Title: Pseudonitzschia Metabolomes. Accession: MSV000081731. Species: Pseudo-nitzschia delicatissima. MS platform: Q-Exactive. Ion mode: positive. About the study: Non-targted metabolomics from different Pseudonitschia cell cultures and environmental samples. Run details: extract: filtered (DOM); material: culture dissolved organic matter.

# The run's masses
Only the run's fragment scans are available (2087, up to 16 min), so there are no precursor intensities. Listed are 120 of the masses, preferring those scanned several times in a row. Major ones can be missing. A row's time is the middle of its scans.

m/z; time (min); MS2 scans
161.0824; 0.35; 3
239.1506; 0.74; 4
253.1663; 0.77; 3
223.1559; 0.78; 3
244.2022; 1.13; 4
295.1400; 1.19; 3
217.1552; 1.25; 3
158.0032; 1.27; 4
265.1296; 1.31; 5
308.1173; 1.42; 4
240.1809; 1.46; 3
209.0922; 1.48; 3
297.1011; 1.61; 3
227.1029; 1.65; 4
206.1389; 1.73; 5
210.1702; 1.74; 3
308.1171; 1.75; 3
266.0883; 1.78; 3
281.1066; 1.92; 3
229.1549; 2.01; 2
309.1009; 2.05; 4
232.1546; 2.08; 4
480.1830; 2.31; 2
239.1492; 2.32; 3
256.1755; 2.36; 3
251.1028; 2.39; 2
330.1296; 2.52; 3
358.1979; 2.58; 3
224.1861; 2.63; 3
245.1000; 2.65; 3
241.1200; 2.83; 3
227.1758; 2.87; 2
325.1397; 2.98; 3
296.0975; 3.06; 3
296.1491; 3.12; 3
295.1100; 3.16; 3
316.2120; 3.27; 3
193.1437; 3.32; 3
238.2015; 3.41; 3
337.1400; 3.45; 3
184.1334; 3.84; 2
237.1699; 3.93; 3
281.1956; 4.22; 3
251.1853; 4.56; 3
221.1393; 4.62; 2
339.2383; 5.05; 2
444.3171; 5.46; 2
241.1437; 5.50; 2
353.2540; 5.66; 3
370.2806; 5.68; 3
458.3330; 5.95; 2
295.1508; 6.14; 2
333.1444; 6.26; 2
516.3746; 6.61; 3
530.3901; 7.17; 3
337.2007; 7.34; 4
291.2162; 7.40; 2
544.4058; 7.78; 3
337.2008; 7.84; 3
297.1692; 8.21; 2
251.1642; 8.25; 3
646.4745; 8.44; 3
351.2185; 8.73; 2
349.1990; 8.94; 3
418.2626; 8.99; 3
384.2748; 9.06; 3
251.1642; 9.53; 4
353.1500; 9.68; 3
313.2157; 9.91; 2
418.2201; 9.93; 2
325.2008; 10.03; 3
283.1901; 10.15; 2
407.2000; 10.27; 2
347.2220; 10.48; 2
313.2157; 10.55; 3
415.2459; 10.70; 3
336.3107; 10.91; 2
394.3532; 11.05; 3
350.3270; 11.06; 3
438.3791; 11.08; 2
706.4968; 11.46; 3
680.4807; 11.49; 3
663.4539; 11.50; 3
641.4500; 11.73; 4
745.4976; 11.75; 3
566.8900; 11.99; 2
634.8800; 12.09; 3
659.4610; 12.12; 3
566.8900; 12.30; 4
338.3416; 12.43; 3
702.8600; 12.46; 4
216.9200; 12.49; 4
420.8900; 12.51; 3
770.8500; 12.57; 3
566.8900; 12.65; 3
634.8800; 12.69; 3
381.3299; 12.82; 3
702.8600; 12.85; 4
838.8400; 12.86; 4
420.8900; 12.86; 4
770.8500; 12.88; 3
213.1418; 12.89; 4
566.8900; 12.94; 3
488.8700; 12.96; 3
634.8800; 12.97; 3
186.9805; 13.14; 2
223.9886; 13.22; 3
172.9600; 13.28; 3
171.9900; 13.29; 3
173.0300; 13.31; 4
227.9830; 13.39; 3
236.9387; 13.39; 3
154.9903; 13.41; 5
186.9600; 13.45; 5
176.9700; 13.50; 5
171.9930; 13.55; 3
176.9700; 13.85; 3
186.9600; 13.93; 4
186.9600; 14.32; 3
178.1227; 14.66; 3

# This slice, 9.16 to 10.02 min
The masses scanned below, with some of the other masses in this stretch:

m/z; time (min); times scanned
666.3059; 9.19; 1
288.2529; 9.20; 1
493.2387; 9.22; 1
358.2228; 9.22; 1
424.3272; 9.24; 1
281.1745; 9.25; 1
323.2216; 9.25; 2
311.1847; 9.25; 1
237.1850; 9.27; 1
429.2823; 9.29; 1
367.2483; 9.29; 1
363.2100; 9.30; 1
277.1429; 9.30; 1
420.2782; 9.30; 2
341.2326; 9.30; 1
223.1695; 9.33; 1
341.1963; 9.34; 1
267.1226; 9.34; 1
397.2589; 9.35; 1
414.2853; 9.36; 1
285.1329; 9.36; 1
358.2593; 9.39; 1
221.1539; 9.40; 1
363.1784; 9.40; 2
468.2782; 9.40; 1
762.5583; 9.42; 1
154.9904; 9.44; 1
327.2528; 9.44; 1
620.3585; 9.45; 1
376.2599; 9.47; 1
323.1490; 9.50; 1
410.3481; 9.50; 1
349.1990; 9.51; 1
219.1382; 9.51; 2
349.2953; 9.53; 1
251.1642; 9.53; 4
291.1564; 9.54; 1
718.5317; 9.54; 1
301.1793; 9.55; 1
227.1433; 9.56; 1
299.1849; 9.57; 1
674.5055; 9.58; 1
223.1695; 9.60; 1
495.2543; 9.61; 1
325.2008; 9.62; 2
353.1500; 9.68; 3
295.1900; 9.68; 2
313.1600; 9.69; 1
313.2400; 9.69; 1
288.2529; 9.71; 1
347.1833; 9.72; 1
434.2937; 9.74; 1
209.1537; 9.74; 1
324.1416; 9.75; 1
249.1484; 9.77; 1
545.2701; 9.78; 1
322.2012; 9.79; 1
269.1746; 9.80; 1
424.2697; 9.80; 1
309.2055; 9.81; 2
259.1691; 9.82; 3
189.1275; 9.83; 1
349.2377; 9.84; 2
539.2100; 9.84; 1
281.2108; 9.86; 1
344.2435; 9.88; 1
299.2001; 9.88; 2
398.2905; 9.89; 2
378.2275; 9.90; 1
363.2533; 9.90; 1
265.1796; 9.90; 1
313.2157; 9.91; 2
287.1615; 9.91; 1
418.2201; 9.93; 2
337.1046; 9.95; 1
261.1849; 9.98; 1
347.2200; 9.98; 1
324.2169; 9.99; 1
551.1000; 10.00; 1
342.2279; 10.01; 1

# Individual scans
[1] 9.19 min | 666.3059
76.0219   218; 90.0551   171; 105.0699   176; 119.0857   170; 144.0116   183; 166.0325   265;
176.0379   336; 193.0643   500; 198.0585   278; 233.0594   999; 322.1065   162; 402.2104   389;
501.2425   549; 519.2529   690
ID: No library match. Formula candidates: C32H48N3O10S+ 0.12. Low-mass fragments fit 119.0857 C9H11+, 105.0699 C8H9+, 90.0551 C3H8NO2+.

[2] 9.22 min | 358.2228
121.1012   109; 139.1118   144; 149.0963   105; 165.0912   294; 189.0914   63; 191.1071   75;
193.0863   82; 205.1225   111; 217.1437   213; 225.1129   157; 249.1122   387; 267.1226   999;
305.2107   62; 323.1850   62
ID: Likely formula C18H28O6 ([M+NH4]+, ion C18H32NO6+). Some main peaks are unassigned, so the spectrum may be mixed.

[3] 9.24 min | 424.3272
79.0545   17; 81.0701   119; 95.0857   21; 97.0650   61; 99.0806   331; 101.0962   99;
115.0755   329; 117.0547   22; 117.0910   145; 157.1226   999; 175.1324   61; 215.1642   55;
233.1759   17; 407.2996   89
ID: [M+NH4]+ of C21H42O7; best candidate, uncertain: C=CCOCC(C)OCC(C)OCC(C)OCC(C)OCC(C)OCC(C)O. Class: Organooxygen compounds.
Assigned peaks:
- 407.2996: C21H43O7+ (loss of NH3)
- 215.1642: C12H23O3+
- 175.1324: C9H19O3+
- 157.1226: C9H17O2+
- 117.0910: C6H13O2+
- 115.0755: C6H11O2+
- 101.0962: C6H13O+
- 99.0806: C6H11O+
- 97.0650: C6H9O+
- 81.0701: C6H9+
Ranked candidates for C21H42O7 [M+NH4]+:
- C=CCOCC(C)OCC(C)OCC(C)OCC(C)OCC(C)OCC(C)O (62%)
- other (38%)

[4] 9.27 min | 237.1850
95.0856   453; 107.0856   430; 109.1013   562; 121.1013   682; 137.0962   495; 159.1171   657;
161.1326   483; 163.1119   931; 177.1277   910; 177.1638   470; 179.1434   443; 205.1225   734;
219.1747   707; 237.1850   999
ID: Ion formula C15H25O2+; adduct and structure open.
Assigned peaks:
- 237.1850: C15H25O2+ (precursor)
- 219.1747: C15H23O+ (loss of H2O)
- 179.1434: C12H19O+ (loss of C3H6O)
- 177.1638: C13H21+ (loss of C2H4O2)
- 177.1277: C12H17O+ (loss of C3H8O)
- 163.1119: C11H15O+ (loss of C4H10O)
- 161.1326: C12H17+ (loss of C3H8O2)
- 159.1171: C12H15+
- 137.0962: C9H13O+ (loss of C6H12O)
- 121.1013: C9H13+ (loss of C6H12O2)
- 109.1013: C8H13+ (loss of C7H12O2)
- 107.0856: C8H11+ (loss of C7H14O2)
- 95.0856: C7H11+ (loss of C8H14O2)

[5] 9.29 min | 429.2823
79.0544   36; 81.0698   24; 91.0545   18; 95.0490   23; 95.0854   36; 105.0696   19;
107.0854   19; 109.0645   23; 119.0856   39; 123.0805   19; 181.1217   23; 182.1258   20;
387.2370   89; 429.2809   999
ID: Comes out with scan 3, and the two masses fit one molecule, C21H42O7, as [M+NH4]+ there and [M+Na]+ here. [M+Na]+ of C21H42O7; best candidate, uncertain: C=CCOCC(C)OCC(C)OCC(C)OCC(C)OCC(C)OCC(C)O. Class: Organooxygen compounds. This ion alone may not settle the call.
Assigned peaks:
- 429.2809: C21H42NaO7+ (precursor)
- 387.2370: C18H36NaO7+ (loss of C3H6)
- 181.1217: C11H17O2+
- 123.0805: C8H11O+
- 119.0856: C9H11+
- 109.0645: C7H9O+
- 107.0854: C8H11+
- 105.0696: C8H9+
- 95.0854: C7H11+
- 95.0490: C6H7O+
- 91.0545: C7H7+
- 81.0698: C6H9+
- 79.0544: C6H7+

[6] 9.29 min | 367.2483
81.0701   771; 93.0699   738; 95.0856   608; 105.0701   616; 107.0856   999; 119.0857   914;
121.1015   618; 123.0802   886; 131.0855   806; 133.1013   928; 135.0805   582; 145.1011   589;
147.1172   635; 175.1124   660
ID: Likely formula C21H34O5 ([M+H]+, ion C21H35O5+).
Assigned peaks:
- 175.1124: C12H15O+ (loss of C9H20O4)
- 147.1172: C11H15+
- 145.1011: C11H13+
- 135.0805: C9H11O+
- 133.1013: C10H13+
- 131.0855: C10H11+
- 123.0802: C8H11O+
- 121.1015: C9H13+
- 119.0857: C9H11+
- 107.0856: C8H11+
- 105.0701: C8H9+
- 95.0856: C7H11+
- 93.0699: C7H9+
- 81.0701: C6H9+

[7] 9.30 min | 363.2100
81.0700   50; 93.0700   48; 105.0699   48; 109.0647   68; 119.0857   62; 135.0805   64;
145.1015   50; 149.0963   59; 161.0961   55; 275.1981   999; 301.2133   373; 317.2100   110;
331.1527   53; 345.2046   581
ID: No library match. No formula scored well. Low-mass fragments fit 149.0963 C10H13O+, 145.1015 C11H13+, 135.0805 C9H11O+, 119.0857 C9H11+.

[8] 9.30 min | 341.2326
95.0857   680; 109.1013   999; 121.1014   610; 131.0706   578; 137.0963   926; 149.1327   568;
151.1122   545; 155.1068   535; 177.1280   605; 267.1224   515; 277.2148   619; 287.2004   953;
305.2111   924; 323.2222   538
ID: Ion formula C19H33O5+; adduct and structure open.
Assigned peaks:
- 323.2222: C19H31O4+ (loss of H2O)
- 305.2111: C19H29O3+ (loss of 2 H2O)
- 287.2004: C19H27O2+ (loss of 3 H2O)
- 177.1280: C12H17O+ (loss of C7H16O4)
- 155.1068: C9H15O2+ (loss of C10H18O3)
- 151.1122: C10H15O+ (loss of C9H18O4)
- 149.1327: C11H17+ (loss of C8H16O5)
- 137.0963: C9H13O+
- 131.0706: C6H11O3+
- 121.1014: C9H13+
- 109.1013: C8H13+
- 95.0857: C7H11+

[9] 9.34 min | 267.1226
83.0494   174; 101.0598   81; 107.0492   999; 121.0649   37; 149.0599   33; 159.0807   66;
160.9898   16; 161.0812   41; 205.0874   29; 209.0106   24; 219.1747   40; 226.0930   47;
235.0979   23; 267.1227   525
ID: Ion formula C14H19O5+; adduct and structure open.
Assigned peaks:
- 267.1227: C14H19O5+ (precursor)
- 161.0812: C7H13O4+ (loss of C7H6O)
- 159.0807: C11H11O+ (loss of C3H8O4)
- 107.0492: C7H7O+ (loss of C7H12O4)
- 101.0598: C5H9O2+ (loss of C9H10O3)
- 83.0494: C5H7O+ (loss of C9H12O4)

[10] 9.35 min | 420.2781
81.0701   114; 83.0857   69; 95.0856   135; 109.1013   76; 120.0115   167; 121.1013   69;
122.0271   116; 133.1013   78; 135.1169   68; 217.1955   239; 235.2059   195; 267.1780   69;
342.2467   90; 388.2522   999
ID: Likely formula C21H41NO5S ([M+H]+, ion C21H42NO5S+). Class: Carboxylic acids and derivatives.
Assigned peaks:
- 388.2522: C20H38NO4S+ (loss of CH4O)
- 342.2467: C19H36NO2S+ (loss of C2H6O3)
- 235.2059: C16H27O+
- 217.1955: C16H25+
- 135.1169: C10H15+
- 133.1013: C10H13+
- 122.0271: C3H8NO2S+
- 121.1013: C9H13+
- 120.0115: C3H6NO2S+
- 109.1013: C8H13+
- 95.0856: C7H11+
- 83.0857: C6H11+
- 81.0701: C6H9+

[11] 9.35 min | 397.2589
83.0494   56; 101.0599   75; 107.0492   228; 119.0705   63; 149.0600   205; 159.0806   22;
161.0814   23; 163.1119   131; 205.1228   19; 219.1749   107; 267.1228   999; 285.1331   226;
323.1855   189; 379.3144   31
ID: Likely CC(C)(C)c1cc(CCC(=O)OCC(CO)(CO)CO)cc(C(C)(C)C)c1O (C22H36O6, [M+H]+). Class: Fatty Acyls.
Assigned peaks:
- 323.1855: C18H27O5+ (loss of C4H10O)
- 285.1331: C14H21O6+ (loss of C8H16)
- 267.1228: C14H19O5+ (loss of C8H18O)
- 219.1749: C15H23O+ (piece *Cc1cc(C(C)(C)C)c(O)c(C(C)(C)C)c1)
- 163.1119: C11H15O+
- 149.0600: C9H9O2+
- 119.0705: C5H11O3+ (piece *CC(CO)(CO)CO)
- 107.0492: C7H7O+ hydroxybenzyl
- 101.0599: C5H9O2+
- 83.0494: C5H7O+
Ranked candidates for C22H36O6 [M+H]+:
- CC(C)(C)c1cc(CCC(=O)OCC(CO)(CO)CO)cc(C(C)(C)C)c1O (71%)
- CC(C)(C)c1cc(CCC(=O)C(O)C(CO)(CO)CO)cc(C(C)(C)C)c1O (3%)
- other (26%)

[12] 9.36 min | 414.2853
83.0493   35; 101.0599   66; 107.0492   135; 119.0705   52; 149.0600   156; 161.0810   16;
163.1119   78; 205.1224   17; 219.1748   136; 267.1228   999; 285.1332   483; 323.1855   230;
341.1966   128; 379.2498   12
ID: Elutes with scan 11, and the two masses fit one molecule, C22H36O6, as [M+H]+ there and [M+NH4]+ here. The ion is then C22H40NO6+.

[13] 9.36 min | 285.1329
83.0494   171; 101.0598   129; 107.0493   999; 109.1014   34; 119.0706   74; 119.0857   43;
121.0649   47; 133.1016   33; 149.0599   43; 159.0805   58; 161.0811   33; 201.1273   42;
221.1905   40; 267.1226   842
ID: Ion formula C14H21O6+; adduct and structure open. Class: Fatty Acyls.
Assigned peaks:
- 267.1226: C14H19O5+ (loss of H2O)
- 159.0805: C11H11O+
- 149.0599: C9H9O2+ (loss of C5H12O4)
- 121.0649: C8H9O+ (loss of C6H12O5)
- 119.0857: C9H11+ (loss of C5H10O6)
- 119.0706: C5H11O3+ (loss of C9H10O3)
- 107.0493: C7H7O+ (loss of C7H14O5)
- 101.0598: C5H9O2+ (loss of C9H12O4)
- 83.0494: C5H7O+

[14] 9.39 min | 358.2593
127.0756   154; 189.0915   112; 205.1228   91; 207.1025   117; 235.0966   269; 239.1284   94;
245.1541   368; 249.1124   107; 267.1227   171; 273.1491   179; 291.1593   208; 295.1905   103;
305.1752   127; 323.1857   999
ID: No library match. No formula scored well. Low-mass fragments fit 127.0756 C7H11O2+.

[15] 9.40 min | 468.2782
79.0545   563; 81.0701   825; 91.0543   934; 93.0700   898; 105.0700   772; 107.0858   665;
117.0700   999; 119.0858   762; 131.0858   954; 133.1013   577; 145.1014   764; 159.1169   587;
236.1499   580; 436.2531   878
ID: Ion formula C25H42NO5S+; adduct and structure open.
Assigned peaks:
- 436.2531: C24H38NO4S+ (loss of CH4O)
- 236.1499: C10H22NO5+
- 159.1169: C12H15+
- 145.1014: C11H13+
- 133.1013: C10H13+
- 131.0858: C10H11+
- 119.0858: C9H11+
- 117.0700: C9H9+
- 107.0858: C8H11+
- 105.0700: C8H9+
- 93.0700: C7H9+
- 91.0543: C7H7+
- 81.0701: C6H9+
- 79.0545: C6H7+

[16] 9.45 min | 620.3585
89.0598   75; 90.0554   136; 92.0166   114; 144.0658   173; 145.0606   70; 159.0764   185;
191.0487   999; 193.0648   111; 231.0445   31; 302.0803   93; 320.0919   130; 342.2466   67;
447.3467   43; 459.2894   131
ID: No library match. No formula scored well. Low-mass fragments fit 159.0764 C6H11N2O3+, 145.0606 C5H9N2O3+, 144.0658 C6H10NO3+, 90.0554 C3H8NO2+, 89.0598 C4H9O2+.

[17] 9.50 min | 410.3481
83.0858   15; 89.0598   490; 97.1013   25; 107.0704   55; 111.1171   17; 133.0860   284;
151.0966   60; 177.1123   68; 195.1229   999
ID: Likely formula C21H44O6 ([M+NH4]+, ion C21H48NO6+).
Assigned peaks:
- 195.1229: C8H19O5+
- 151.0966: C6H15O4+
- 107.0704: C4H11O3+

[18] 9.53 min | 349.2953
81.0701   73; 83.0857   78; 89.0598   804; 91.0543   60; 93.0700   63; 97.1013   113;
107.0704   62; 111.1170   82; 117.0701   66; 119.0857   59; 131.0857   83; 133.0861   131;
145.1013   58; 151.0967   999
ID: Likely formula C19H40O5 ([M+H]+, ion C19H41O5+). Class: Organooxygen compounds.
Assigned peaks:
- 151.0967: C6H15O4+ (loss of C13H26O)
- 145.1013: C11H13+
- 131.0857: C10H11+
- 119.0857: C9H11+
- 117.0701: C9H9+
- 111.1170: C8H15+
- 107.0704: C4H11O3+
- 97.1013: C7H13+
- 93.0700: C7H9+
- 91.0543: C7H7+
- 83.0857: C6H11+
- 81.0701: C6H9+
Ranked candidates for C19H40O5 [M+H]+:
- 2-[2-[2-(2-undecoxyethoxy)ethoxy]ethoxy]ethanol, CCCCCCCCCCCOCCOCCOCCOCCO (38%)
- 2-[2-[2-(2-undecan-5-yloxyethoxy)ethoxy]ethoxy]ethanol, CCCCCCC(CCCC)OCCOCCOCCOCCO (4%)
- other (58%)

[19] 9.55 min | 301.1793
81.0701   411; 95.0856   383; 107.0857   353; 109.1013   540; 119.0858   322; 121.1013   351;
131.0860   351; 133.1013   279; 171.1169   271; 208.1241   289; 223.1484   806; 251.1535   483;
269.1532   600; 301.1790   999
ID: Ion formula C19H25O3+; adduct and structure open.
Assigned peaks:
- 301.1790: C19H25O3+ (precursor)
- 269.1532: C18H21O2+ (loss of CH4O)
- 223.1484: C17H19+ (loss of C2H6O3)
- 208.1241: C16H16+•
- 171.1169: C13H15+ (loss of C6H10O3)
- 133.1013: C10H13+ (loss of C9H12O3)
- 131.0860: C10H11+ (loss of C9H14O3)
- 121.1013: C9H13+ (loss of C10H12O3)
- 119.0858: C9H11+ (loss of C10H14O3)
- 109.1013: C8H13+ (loss of C11H12O3)
- 107.0857: C8H11+ (loss of C11H14O3)
- 95.0856: C7H11+
- 81.0701: C6H9+

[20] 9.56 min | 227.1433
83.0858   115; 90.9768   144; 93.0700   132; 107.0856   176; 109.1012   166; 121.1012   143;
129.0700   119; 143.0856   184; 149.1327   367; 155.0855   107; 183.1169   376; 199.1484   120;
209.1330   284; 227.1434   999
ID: Ion formula C16H19O+; adduct and structure open.
Assigned peaks:
- 227.1434: C16H19O+ (precursor)
- 209.1330: C16H17+ (loss of H2O)
- 199.1484: C15H19+ (loss of CO)
- 183.1169: C14H15+ (loss of C2H4O)
- 155.0855: C12H11+ (loss of C4H8O)
- 143.0856: C11H11+ (loss of C5H8O)
- 129.0700: C10H9+ (loss of C6H10O)
- 121.1012: C9H13+ (loss of C7H6O)
- 109.1012: C8H13+ (loss of C8H6O)
- 107.0856: C8H11+ (loss of C8H8O)
- 93.0700: C7H9+ (loss of C9H10O)
- 83.0858: C6H11+ (loss of C10H8O)

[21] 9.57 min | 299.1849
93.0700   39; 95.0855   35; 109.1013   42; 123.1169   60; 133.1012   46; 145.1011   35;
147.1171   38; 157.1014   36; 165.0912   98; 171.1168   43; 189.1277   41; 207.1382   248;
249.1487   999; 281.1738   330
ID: Ion formula C16H27O5+; adduct and structure open.
Assigned peaks:
- 281.1738: C16H25O4+ (loss of H2O)
- 249.1487: C15H21O3+
- 207.1382: C13H19O2+ (loss of C3H8O3)
- 189.1277: C13H17O+
- 171.1168: C13H15+
- 165.0912: C10H13O2+ (loss of C6H14O3)
- 133.1012: C10H13+ (loss of C6H14O5)
- 123.1169: C9H15+ (loss of C7H12O5)
- 109.1013: C8H13+ (loss of C8H14O5)

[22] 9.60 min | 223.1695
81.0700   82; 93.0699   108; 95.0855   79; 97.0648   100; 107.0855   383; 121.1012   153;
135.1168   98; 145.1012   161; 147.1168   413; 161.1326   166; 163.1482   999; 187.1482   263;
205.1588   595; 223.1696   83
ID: Ion formula C14H23O2+; adduct and structure open.
Assigned peaks:
- 223.1696: C14H23O2+ (precursor)
- 205.1588: C14H21O+ (loss of H2O)
- 187.1482: C14H19+ (loss of 2 H2O)
- 163.1482: C12H19+ (loss of C2H4O2)
- 161.1326: C12H17+ (loss of C2H6O2)
- 147.1168: C11H15+ (loss of C3H8O2)
- 145.1012: C11H13+
- 135.1168: C10H15+ (loss of C4H8O2)
- 121.1012: C9H13+ (loss of C5H10O2)
- 107.0855: C8H11+ (loss of C6H12O2)
- 97.0648: C6H9O+ (loss of C8H14O)
- 95.0855: C7H11+ (loss of C7H12O2)
- 93.0699: C7H9+ (loss of C7H14O2)
- 81.0700: C6H9+ (loss of C8H14O2)

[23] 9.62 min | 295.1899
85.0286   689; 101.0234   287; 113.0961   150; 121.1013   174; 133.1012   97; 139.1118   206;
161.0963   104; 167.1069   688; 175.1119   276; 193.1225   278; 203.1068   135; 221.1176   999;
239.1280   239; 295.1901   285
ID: Likely formula C17H26O4 ([M+H]+, ion C17H27O4+).
Assigned peaks:
- 295.1901: C17H27O4+ (precursor)
- 239.1280: C13H19O4+ (loss of C4H8)
- 221.1176: C13H17O3+ (loss of C4H10O)
- 193.1225: C12H17O2+ (loss of C5H10O2)
- 175.1119: C12H15O+ (loss of C5H12O3)
- 167.1069: C10H15O2+ (loss of C7H12O2)
- 161.0963: C11H13O+ (loss of C6H14O3)
- 139.1118: C9H15O+ (loss of C8H12O3)
- 133.1012: C10H13+ (loss of C7H14O4)
- 121.1013: C9H13+ (loss of C8H14O4)
- 113.0961: C7H13O+ (loss of C10H14O3)
- 101.0234: C4H5O3+ (loss of C13H22O)
- 85.0286: C4H5O2+

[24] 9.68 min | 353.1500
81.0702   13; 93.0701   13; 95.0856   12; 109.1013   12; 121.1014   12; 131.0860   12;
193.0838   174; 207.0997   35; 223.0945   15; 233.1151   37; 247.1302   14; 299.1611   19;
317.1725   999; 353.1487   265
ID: Likely formula C17H27ClO4 ([M+Na]+, ion C17H27ClNaO4+).
Assigned peaks:
- 353.1487: C17H27ClNaO4+ (precursor)
- 317.1725: C17H26NaO4+ (loss of HCl)
- 193.0838: C9H14NaO3+ (loss of C8H13ClO)

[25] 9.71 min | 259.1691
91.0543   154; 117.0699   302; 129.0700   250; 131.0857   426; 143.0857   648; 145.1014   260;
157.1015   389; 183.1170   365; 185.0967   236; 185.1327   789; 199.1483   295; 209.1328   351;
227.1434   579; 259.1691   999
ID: Ion formula C17H23O2+; adduct and structure open.
Assigned peaks:
- 259.1691: C17H23O2+ (precursor)
- 227.1434: C16H19O+ (loss of CH4O)
- 209.1328: C16H17+
- 199.1483: C15H19+ (loss of C2H4O2)
- 185.1327: C14H17+ (loss of C3H6O2)
- 185.0967: C13H13O+ (loss of C4H10O)
- 183.1170: C14H15+ (loss of C3H8O2)
- 157.1015: C12H13+ (loss of C5H10O2)
- 145.1014: C11H13+ (loss of C6H10O2)
- 143.0857: C11H11+ (loss of C6H12O2)
- 131.0857: C10H11+ (loss of C7H12O2)
- 129.0700: C10H9+ (loss of C7H14O2)
- 117.0699: C9H9+ (loss of C8H14O2)
- 91.0543: C7H7+ (loss of C10H16O2)

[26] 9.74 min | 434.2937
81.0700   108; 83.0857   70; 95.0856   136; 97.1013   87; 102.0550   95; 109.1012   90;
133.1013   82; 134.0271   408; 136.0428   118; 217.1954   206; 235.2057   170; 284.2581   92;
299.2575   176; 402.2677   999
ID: Likely formula C22H43NO5S ([M+H]+, ion C22H44NO5S+). Class: Carboxylic acids and derivatives.
Assigned peaks:
- 402.2677: C21H40NO4S+ (loss of CH4O)
- 299.2575: C18H35O3+ (loss of C4H9NO2S)
- 284.2581: C17H34NO2+ (loss of C5H10O3S)
- 235.2057: C16H27O+
- 217.1954: C16H25+
- 136.0428: C4H10NO2S+
- 134.0271: C4H8NO2S+
- 133.1013: C10H13+
- 109.1012: C8H13+
- 102.0550: C4H8NO2+
- 97.1013: C7H13+
- 95.0856: C7H11+
- 83.0857: C6H11+
- 81.0700: C6H9+

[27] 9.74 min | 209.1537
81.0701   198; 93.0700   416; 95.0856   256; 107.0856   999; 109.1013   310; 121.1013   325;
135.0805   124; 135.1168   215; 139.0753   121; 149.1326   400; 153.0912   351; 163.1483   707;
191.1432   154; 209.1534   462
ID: Ion formula C13H21O2+; adduct and structure open.
Assigned peaks:
- 209.1534: C13H21O2+ (precursor)
- 191.1432: C13H19O+ (loss of H2O)
- 163.1483: C12H19+ (loss of CH2O2)
- 153.0912: C9H13O2+ (loss of C4H8)
- 149.1326: C11H17+ (loss of C2H4O2)
- 139.0753: C8H11O2+ (loss of C5H10)
- 135.1168: C10H15+ (loss of C3H6O2)
- 135.0805: C9H11O+ (loss of C4H10O)
- 121.1013: C9H13+ (loss of C4H8O2)
- 109.1013: C8H13+ (loss of C5H8O2)
- 107.0856: C8H11+ (loss of C5H10O2)
- 95.0856: C7H11+ (loss of C6H10O2)
- 93.0700: C7H9+ (loss of C6H12O2)
- 81.0701: C6H9+ (loss of C7H12O2)

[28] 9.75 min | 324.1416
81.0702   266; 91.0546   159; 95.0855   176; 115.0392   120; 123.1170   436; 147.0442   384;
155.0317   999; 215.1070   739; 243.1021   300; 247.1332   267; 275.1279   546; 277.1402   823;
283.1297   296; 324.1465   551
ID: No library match. No formula scored well. Low-mass fragments fit 123.1170 C9H15+, 115.0392 C5H7O3+, 95.0855 C7H11+, 91.0546 C7H7+, 81.0702 C6H9+. Possible markers: 91.0546 (benzyl or tropylium).

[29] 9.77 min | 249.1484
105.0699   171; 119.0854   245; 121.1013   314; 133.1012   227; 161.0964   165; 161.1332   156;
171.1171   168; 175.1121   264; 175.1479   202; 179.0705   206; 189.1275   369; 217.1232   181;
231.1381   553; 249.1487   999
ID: Ion formula C15H21O3+; adduct and structure open.
Assigned peaks:
- 249.1487: C15H21O3+ (precursor)
- 231.1381: C15H19O2+ (loss of H2O)
- 217.1232: C14H17O2+ (loss of CH4O)
- 189.1275: C13H17O+ (loss of C2H4O2)
- 179.0705: C10H11O3+ (loss of C5H10)
- 175.1479: C13H19+ (loss of C2H2O3)
- 175.1121: C12H15O+ (loss of C3H6O2)
- 171.1171: C13H15+ (loss of C2H6O3)
- 161.1332: C12H17+ (loss of C3H4O3)
- 161.0964: C11H13O+ (loss of C4H8O2)
- 133.1012: C10H13+ (loss of C5H8O3)
- 121.1013: C9H13+ (loss of C6H8O3)
- 119.0854: C9H11+ (loss of C6H10O3)
- 105.0699: C8H9+ (loss of C7H12O3)

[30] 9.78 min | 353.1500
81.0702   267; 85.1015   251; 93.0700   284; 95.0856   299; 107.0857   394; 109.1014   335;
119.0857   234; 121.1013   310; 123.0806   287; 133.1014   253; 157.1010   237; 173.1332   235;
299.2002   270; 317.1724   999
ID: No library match. No formula scored well. Mass differences fit HCl to 317.1724. Low-mass fragments fit 173.1332 C13H17+, 157.1010 C12H13+, 133.1014 C10H13+, 123.0806 C8H11O+, 121.1013 C9H13+, 119.0857 C9H11+, 109.1014 C8H13+, 107.0857 C8H11+, 95.0856 C7H11+, 93.0700 C7H9+, 85.1015 C6H13+, 81.0702 C6H9+.

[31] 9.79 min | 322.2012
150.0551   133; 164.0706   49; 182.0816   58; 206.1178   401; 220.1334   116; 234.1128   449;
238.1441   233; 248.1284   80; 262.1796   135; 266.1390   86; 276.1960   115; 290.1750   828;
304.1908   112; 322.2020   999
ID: C18H28NO4+ fits the precursor's mass; [M+H]+ of C18H27NO4. Structure not assigned.
Assigned peaks:
- 322.2020: C18H28NO4+ (precursor)
- 304.1908: C18H26NO3+ (loss of H2O)
- 290.1750: C17H24NO3+ (loss of CH4O)
- 276.1960: C17H26NO2+ (loss of CH2O2)
- 266.1390: C14H20NO4+ (loss of C4H8)
- 262.1796: C16H24NO2+ (loss of C2H4O2)
- 248.1284: C14H18NO3+ (loss of C4H10O)
- 238.1441: C13H20NO3+ (loss of C5H8O)
- 234.1128: C13H16NO3+ (loss of C5H12O)
- 220.1334: C13H18NO2+ (loss of C5H10O2)
- 206.1178: C12H16NO2+ (loss of C6H12O2)
- 182.0816: C9H12NO3+ (loss of C9H16O)
- 164.0706: C9H10NO2+ (loss of C9H18O2)
- 150.0551: C8H8NO2+ (loss of C10H20O2)

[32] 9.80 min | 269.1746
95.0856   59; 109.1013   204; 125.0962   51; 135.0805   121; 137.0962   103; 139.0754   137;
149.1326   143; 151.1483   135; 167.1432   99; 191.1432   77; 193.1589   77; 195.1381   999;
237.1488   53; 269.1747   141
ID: Likely formula C15H24O4 ([M+H]+, ion C15H25O4+).
Assigned peaks:
- 269.1747: C15H25O4+ (precursor)
- 237.1488: C14H21O3+ (loss of CH4O)
- 195.1381: C12H19O2+ (loss of C3H6O2)
- 193.1589: C13H21O+ (loss of C2H4O3)
- 191.1432: C13H19O+ (loss of C2H6O3)
- 167.1432: C11H19O+ (loss of C4H6O3)
- 151.1483: C11H19+ (loss of C4H6O4)
- 149.1326: C11H17+ (loss of C4H8O4)
- 139.0754: C8H11O2+ (loss of C7H14O2)
- 137.0962: C9H13O+ (loss of C6H12O3)
- 135.0805: C9H11O+ (loss of C6H14O3)
- 125.0962: C8H13O+ (loss of C7H12O3)
- 109.1013: C8H13+ (loss of C7H12O4)
- 95.0856: C7H11+ (loss of C8H14O4)

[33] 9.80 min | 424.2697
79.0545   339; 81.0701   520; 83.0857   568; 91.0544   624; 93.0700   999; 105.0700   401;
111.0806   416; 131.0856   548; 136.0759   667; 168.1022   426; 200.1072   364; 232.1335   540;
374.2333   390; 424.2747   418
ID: Ion formula C23H38NO6+; adduct and structure open.
Assigned peaks:
- 424.2747: C23H38NO6+ (precursor)
- 374.2333: C22H32NO4+
- 232.1335: C14H18NO2+ (loss of C9H20O4)
- 200.1072: C13H14NO+
- 168.1022: C9H14NO2+
- 136.0759: C8H10NO+
- 131.0856: C10H11+
- 111.0806: C7H11O+
- 105.0700: C8H9+
- 93.0700: C7H9+
- 91.0544: C7H7+
- 83.0857: C6H11+
- 81.0701: C6H9+
- 79.0545: C6H7+

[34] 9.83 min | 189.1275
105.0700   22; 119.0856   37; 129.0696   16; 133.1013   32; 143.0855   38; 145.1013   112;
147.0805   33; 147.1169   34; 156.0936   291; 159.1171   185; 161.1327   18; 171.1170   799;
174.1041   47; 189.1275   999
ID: Ion formula C13H17O+; adduct and structure open.
Assigned peaks:
- 189.1275: C13H17O+ (precursor)
- 171.1170: C13H15+ (loss of H2O)
- 159.1171: C12H15+ (loss of CH2O)
- 156.0936: C12H12+•
- 147.1169: C11H15+ (loss of C2H2O)
- 147.0805: C10H11O+ (loss of C3H6)
- 145.1013: C11H13+ (loss of C2H4O)
- 143.0855: C11H11+ (loss of C2H6O)
- 119.0856: C9H11+ (loss of C4H6O)

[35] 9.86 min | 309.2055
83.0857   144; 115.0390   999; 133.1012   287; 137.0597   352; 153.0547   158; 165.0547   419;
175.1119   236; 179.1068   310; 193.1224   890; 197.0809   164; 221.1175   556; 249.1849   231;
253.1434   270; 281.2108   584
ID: Ion formula C18H29O4+; adduct and structure open.
Assigned peaks:
- 281.2108: C17H29O3+ (loss of CO)
- 253.1434: C14H21O4+ (loss of C4H8)
- 249.1849: C16H25O2+ (loss of C2H4O2)
- 221.1175: C13H17O3+ (loss of C5H12O)
- 197.0809: C10H13O4+ (loss of C8H16)
- 193.1224: C12H17O2+ (loss of C6H12O2)
- 179.1068: C11H15O2+ (loss of C7H14O2)
- 175.1119: C12H15O+ (loss of C6H14O3)
- 165.0547: C9H9O3+ (loss of C9H20O)
- 153.0547: C8H9O3+ (loss of C10H20O)
- 137.0597: C8H9O2+ (loss of C10H20O2)
- 133.1012: C10H13+ (loss of C8H16O4)
- 115.0390: C5H7O3+ (loss of C13H22O)
- 83.0857: C6H11+

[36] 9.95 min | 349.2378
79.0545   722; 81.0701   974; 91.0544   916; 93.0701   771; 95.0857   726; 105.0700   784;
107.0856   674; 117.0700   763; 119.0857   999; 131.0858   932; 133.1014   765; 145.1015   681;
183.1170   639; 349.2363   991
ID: Level 3: related to the [M+H]+ ion of 3-HYDROXY-4-(SUCCIN-2-YL)-CARYOLANE delta-LACTONE, CC12CCC3C(CC3(C)C)C3(C1)OC(=O)CC(C(=O)O)C3CC2, with +C2H4 (+28.0313 Da). Likely C21H32O4, observed as [M+H]+. The link is tentative.
Assigned peaks:
- 349.2363: C21H33O4+ (precursor)
- 183.1170: C14H15+
- 145.1015: C11H13+
- 133.1014: C10H13+
- 131.0858: C10H11+
- 119.0857: C9H11+
- 117.0700: C9H9+
- 107.0856: C8H11+
- 105.0700: C8H9+
- 95.0857: C7H11+
- 93.0701: C7H9+
- 91.0544: C7H7+
- 81.0701: C6H9+
- 79.0545: C6H7+

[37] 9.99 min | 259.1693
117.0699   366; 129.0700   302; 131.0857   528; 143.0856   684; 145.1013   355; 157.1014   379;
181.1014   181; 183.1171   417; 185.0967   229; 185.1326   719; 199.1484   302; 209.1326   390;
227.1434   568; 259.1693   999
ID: Ion formula C17H23O2+; adduct and structure open.
Assigned peaks:
- 259.1693: C17H23O2+ (precursor)
- 227.1434: C16H19O+ (loss of CH4O)
- 209.1326: C16H17+
- 199.1484: C15H19+ (loss of C2H4O2)
- 185.1326: C14H17+ (loss of C3H6O2)
- 185.0967: C13H13O+ (loss of C4H10O)
- 183.1171: C14H15+ (loss of C3H8O2)
- 181.1014: C14H13+
- 157.1014: C12H13+ (loss of C5H10O2)
- 145.1013: C11H13+ (loss of C6H10O2)
- 143.0856: C11H11+ (loss of C6H12O2)
- 131.0857: C10H11+ (loss of C7H12O2)
- 129.0700: C10H9+ (loss of C7H14O2)
- 117.0699: C9H9+ (loss of C8H14O2)

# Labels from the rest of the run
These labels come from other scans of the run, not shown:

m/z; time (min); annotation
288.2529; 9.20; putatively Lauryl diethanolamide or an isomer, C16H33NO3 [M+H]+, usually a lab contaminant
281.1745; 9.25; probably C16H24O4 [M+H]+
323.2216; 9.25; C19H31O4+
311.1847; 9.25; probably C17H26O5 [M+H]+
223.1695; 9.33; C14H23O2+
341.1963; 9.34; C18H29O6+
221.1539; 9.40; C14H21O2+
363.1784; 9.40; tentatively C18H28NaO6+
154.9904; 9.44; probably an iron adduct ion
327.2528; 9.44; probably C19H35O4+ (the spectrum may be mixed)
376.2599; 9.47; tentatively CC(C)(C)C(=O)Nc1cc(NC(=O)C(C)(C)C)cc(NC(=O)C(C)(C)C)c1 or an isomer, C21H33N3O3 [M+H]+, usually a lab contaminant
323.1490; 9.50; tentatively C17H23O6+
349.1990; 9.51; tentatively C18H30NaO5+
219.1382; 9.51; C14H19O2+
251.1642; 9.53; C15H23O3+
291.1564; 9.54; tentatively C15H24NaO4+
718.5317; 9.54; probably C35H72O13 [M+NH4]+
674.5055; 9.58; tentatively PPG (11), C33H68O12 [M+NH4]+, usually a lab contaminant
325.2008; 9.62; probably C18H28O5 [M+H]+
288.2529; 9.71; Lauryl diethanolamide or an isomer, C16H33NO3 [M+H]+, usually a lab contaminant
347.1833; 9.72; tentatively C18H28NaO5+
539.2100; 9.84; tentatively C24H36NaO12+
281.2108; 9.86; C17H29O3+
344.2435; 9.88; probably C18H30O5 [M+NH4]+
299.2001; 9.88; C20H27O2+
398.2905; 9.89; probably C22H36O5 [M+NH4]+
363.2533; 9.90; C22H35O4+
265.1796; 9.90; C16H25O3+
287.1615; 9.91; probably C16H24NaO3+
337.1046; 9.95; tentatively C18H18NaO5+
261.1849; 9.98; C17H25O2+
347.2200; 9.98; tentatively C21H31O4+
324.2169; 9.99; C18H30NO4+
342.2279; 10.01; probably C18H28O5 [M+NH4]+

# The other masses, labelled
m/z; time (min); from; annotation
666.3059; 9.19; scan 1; unlabelled
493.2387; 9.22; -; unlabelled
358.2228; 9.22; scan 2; probably C18H28O6 [M+NH4]+ (the spectrum may be mixed)
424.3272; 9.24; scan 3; tentatively C=CCOCC(C)OCC(C)OCC(C)OCC(C)OCC(C)OCC(C)O, C21H42O7 [M+NH4]+, usually a lab contaminant
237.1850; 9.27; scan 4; C15H25O2+
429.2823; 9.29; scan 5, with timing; probably [M+Na]+ of the molecule that gives 424.3272 (tentatively C=CCOCC(C)OCC(C)OCC(C)OCC(C)OCC(C)OCC(C)O), usually a lab contaminant
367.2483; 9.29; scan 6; probably C21H34O5 [M+H]+
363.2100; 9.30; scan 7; unlabelled
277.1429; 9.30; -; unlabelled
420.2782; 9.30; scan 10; probably C21H41NO5S [M+H]+
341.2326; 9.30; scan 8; C19H33O5+
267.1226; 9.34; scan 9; C14H19O5+
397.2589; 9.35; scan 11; likely CC(C)(C)c1cc(CCC(=O)OCC(CO)(CO)CO)cc(C(C)(C)C)c1O, C22H36O6 [M+H]+, usually a lab contaminant
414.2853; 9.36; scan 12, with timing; probably [M+NH4]+ of the molecule that gives 397.2589 (C22H36O6), usually a lab contaminant
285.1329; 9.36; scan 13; C14H21O6+
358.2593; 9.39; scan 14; unlabelled
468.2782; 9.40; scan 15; C25H42NO5S+
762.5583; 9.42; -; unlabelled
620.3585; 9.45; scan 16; unlabelled
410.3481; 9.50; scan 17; probably C21H44O6 [M+NH4]+
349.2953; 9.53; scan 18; probably C19H40O5 [M+H]+
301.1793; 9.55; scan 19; C19H25O3+
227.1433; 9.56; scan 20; C16H19O+
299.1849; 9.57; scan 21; C16H27O5+
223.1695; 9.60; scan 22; C14H23O2+
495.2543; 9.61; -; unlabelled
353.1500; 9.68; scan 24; probably C17H27ClO4 [M+Na]+
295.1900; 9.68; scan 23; probably C17H26O4 [M+H]+
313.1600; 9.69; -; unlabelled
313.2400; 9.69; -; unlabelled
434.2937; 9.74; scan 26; probably C22H43NO5S [M+H]+
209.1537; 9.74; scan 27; C13H21O2+
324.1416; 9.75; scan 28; unlabelled
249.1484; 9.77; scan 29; C15H21O3+
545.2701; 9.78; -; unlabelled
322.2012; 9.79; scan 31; probably C18H27NO4 [M+H]+
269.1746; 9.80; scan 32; probably C15H24O4 [M+H]+
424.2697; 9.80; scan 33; C23H38NO6+
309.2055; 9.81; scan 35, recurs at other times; C18H29O4+ (perhaps background, or a peak's tail)
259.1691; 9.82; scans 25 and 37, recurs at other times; C17H23O2+ (perhaps background, or a peak's tail)
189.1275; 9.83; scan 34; C13H17O+
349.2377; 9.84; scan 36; probably C21H32O4 [M+H]+
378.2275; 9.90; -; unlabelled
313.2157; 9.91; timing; probably [M+H-2H2O]+ of the molecule that gives 349.2377 (C21H32O4)
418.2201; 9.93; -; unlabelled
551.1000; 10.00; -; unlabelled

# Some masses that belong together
- At 9.24 min, 2 masses probably come from one molecule, tentatively C=CCOCC(C)OCC(C)OCC(C)OCC(C)OCC(C)OCC(C)O (C21H42O7), usually a lab contaminant: 424.3272 [M+NH4]+ and 429.2823 [M+Na]+.
- At 9.35 min, 2 masses probably come from one molecule, likely CC(C)(C)c1cc(CCC(=O)OCC(CO)(CO)CO)cc(C(C)(C)C)c1O (C22H36O6), usually a lab contaminant: 397.2589 [M+H]+ and 414.2853 [M+NH4]+.
- At 9.84 min, 2 masses probably come from one molecule, C21H32O4: 349.2377 [M+H]+ and 313.2157 [M+H-2H2O]+.